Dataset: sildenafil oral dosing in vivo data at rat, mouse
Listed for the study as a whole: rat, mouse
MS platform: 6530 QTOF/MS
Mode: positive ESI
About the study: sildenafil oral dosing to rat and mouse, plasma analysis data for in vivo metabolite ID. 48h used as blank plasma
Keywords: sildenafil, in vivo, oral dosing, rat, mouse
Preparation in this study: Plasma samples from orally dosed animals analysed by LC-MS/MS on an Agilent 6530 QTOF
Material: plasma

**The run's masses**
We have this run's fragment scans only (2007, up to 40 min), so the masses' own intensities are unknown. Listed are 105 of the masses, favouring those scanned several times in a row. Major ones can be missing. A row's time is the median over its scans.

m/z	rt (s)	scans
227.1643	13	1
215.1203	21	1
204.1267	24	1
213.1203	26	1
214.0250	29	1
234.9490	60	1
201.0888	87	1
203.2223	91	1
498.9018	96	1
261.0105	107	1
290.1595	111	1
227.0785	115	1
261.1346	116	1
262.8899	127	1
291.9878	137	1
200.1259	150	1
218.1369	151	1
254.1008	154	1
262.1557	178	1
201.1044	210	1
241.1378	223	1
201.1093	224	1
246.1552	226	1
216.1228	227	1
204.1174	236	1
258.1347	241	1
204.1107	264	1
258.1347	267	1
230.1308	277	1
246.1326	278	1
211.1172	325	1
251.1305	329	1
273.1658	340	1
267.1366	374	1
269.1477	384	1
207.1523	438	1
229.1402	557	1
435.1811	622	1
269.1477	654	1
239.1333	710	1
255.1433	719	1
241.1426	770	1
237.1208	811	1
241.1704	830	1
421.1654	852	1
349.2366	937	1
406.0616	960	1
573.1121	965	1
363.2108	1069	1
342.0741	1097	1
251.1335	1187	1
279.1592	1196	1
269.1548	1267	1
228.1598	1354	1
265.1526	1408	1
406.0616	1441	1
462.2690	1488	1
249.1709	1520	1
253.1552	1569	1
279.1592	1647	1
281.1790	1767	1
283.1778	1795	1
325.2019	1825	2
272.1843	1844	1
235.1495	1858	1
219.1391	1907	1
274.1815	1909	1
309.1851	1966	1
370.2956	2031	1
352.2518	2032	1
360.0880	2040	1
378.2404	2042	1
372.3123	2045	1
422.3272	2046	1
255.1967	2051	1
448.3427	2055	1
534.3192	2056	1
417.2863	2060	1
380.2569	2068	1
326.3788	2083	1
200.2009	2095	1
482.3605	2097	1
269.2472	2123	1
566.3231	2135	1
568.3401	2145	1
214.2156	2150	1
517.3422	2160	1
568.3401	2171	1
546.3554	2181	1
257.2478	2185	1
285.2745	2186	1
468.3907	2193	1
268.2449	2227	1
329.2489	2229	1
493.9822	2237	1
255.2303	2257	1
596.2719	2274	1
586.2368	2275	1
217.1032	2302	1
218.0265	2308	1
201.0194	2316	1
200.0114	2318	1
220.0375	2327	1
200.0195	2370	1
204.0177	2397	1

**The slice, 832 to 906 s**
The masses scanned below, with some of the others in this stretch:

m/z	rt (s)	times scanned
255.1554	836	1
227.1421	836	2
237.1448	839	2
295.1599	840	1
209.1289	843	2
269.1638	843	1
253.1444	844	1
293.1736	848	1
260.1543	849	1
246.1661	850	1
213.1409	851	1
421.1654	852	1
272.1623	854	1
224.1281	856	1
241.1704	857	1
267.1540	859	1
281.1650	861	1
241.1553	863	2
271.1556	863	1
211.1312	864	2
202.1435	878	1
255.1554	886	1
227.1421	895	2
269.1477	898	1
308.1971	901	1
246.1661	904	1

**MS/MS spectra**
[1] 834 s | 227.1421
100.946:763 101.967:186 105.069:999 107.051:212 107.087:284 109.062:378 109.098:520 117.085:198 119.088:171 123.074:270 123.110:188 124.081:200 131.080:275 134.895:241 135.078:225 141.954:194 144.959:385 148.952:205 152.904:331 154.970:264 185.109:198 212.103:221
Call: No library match. No formula scored well. Small ions: 105.069 C8H9+.

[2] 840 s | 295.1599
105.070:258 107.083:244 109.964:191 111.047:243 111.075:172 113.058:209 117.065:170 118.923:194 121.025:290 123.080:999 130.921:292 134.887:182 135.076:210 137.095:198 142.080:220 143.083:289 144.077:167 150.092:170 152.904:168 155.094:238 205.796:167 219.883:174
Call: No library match. No formula scored well. Small ions: 150.092 C9H12NO+, 144.077 C5H10N3O2+.

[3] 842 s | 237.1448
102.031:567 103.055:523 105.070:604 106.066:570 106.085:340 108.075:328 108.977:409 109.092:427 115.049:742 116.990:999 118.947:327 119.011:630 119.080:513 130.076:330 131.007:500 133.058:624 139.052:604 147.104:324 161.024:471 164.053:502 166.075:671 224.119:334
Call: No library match. No formula scored well. Small ions: 106.066 C7H8N+, 103.055 C8H7+.

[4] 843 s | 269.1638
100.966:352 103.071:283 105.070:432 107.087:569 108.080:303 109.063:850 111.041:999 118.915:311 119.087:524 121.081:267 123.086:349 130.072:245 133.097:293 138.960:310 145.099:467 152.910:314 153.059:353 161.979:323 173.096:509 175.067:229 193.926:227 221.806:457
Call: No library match. No formula scored well. Small ions: 133.097 C5H13N2O2+, 105.070 C8H9+.

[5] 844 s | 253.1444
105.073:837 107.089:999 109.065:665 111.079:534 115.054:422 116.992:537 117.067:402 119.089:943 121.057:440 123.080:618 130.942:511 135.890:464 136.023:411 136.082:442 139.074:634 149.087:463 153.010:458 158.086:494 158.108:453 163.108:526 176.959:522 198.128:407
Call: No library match. No formula scored well. Small ions: 109.065 C7H9O+.

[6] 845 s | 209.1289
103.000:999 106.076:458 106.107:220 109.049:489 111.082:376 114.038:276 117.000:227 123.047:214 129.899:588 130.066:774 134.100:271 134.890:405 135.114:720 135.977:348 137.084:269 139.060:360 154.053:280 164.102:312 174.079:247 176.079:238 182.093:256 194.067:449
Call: Tentative composition C11H17N2O2+. This scan alone may not settle the call. Much of the strong signal is not assigned to this ion.

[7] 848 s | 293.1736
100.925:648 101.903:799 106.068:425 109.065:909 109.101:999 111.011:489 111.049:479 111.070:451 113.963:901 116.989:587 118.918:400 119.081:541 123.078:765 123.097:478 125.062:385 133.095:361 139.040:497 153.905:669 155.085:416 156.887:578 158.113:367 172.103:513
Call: Tentative composition C17H25O4+. The call may need more than this one scan. Much of the strong signal is not assigned to this ion.

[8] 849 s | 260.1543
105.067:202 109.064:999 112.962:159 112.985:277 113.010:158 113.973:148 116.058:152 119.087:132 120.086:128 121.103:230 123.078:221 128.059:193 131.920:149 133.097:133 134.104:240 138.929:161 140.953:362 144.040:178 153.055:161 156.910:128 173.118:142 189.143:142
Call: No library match. No formula scored well.

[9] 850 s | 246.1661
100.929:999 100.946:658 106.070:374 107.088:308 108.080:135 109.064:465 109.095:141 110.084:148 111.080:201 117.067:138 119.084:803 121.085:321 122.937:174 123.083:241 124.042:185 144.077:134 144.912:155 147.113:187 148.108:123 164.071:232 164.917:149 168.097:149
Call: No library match. No formula scored well. Small ions: 121.085 C5H13O3+.

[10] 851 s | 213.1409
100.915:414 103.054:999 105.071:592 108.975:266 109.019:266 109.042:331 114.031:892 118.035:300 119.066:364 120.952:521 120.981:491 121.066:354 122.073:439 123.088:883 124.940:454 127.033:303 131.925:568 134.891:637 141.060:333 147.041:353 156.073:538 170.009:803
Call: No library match. No formula scored well. Small ions: 105.071 C8H9+.

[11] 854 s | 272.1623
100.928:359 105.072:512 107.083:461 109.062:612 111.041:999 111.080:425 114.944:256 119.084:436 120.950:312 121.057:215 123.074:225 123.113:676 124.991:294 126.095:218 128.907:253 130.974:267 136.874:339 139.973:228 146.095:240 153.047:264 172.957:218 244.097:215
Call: Tentative composition C15H23NNaO2+. Much of the strong signal is not assigned to this ion.

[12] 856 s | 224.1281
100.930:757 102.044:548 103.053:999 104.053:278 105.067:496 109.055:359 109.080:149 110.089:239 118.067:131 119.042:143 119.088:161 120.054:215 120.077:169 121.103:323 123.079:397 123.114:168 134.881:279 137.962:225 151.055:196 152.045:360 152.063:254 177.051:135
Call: Tentative composition C12H18NO3+. Much of the strong signal is not assigned to this ion.

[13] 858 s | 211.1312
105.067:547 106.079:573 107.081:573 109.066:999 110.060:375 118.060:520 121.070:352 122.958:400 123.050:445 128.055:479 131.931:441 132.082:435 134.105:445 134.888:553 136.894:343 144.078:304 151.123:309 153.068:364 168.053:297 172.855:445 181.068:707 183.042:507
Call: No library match. No formula scored well. Small ions: 151.123 C9H15N2+.

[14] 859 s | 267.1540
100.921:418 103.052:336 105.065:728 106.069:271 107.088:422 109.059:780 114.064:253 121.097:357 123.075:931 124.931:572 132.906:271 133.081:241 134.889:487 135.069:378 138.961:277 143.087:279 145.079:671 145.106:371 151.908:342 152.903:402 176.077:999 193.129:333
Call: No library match. No formula scored well. Mass differences fit C6H10O4 to 121.097. Small ions: 121.097 C4H13N2O2+.

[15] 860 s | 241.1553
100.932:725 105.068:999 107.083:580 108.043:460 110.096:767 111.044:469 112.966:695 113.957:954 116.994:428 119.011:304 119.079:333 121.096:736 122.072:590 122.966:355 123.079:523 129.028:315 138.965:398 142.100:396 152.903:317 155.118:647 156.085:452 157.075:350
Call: Tentative composition C12H21N2O3+. This scan alone may not settle the call. Much of the strong signal is not assigned to this ion.

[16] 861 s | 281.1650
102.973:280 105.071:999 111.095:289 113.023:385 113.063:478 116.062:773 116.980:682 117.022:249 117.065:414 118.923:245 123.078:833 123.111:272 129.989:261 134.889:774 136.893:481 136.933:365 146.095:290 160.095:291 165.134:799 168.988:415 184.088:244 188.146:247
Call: Tentative composition C18H21N2O+. Much of the strong signal is not assigned to this ion.

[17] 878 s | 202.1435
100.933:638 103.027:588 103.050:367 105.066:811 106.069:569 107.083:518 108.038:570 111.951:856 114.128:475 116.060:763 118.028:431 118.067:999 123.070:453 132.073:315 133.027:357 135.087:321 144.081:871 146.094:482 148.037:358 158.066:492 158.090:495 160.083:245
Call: Tentative composition C10H20NO3+. Much of the strong signal is not assigned to this ion.

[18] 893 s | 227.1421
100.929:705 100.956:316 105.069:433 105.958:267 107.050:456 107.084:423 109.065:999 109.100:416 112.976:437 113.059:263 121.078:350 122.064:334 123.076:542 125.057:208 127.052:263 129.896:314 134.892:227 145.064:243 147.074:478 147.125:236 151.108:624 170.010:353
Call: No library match. No formula scored well. Small ions: 151.108 C5H15N2O3+.

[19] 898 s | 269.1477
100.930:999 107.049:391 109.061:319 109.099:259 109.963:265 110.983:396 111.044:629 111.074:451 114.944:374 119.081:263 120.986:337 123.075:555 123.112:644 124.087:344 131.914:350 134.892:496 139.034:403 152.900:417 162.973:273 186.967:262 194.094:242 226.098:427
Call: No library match. No formula scored well. Small ions: 119.081 C4H11N2O2+.

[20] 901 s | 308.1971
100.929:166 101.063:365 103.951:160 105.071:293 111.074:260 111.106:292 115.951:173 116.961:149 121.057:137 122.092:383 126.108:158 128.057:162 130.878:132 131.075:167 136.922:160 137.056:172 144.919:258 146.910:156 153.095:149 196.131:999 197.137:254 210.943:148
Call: Tentative composition C16H26N3O3+. This scan alone may not settle the call. Much of the strong signal is not assigned to this ion.

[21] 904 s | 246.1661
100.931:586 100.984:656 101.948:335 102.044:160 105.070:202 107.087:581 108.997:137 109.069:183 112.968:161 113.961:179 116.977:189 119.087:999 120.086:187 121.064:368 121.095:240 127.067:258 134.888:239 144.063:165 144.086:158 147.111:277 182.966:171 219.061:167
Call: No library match. No formula scored well.

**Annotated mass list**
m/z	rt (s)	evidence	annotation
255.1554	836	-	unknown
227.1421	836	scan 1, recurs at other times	unknown (perhaps background, or a peak's tail)
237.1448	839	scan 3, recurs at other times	unknown (perhaps background, or a peak's tail)
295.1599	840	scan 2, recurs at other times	unknown (perhaps background, or a peak's tail)
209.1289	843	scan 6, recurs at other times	tentatively C11H17N2O2+ (the spectrum may be mixed) (perhaps background, or a peak's tail)
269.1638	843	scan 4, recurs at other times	unknown (perhaps background, or a peak's tail)
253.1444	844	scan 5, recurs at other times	unknown (perhaps background, or a peak's tail)
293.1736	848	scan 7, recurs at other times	tentatively C17H25O4+ (the spectrum may be mixed) (perhaps background, or a peak's tail)
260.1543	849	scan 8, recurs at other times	unknown (perhaps background, or a peak's tail)
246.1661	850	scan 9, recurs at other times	unknown (perhaps background, or a peak's tail)
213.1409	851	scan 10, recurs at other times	unknown (perhaps background, or a peak's tail)
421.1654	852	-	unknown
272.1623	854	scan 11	tentatively C15H23NNaO2+ (the spectrum may be mixed)
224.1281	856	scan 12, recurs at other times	tentatively C12H18NO3+ (the spectrum may be mixed) (perhaps background, or a peak's tail)
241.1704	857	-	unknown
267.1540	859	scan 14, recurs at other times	unknown (perhaps background, or a peak's tail)
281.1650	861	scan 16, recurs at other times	tentatively C18H21N2O+ (the spectrum may be mixed) (perhaps background, or a peak's tail)
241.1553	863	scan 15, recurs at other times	tentatively C12H21N2O3+ (the spectrum may be mixed) (perhaps background, or a peak's tail)
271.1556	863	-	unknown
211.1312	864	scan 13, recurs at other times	unknown (perhaps background, or a peak's tail)
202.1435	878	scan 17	tentatively C10H20NO3+ (the spectrum may be mixed)
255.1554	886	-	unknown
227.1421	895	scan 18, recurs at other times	unknown (perhaps background, or a peak's tail)
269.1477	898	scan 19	unknown
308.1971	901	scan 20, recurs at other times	tentatively C16H26N3O3+ (the spectrum may be mixed) (perhaps background, or a peak's tail)
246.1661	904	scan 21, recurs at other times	unknown (perhaps background, or a peak's tail)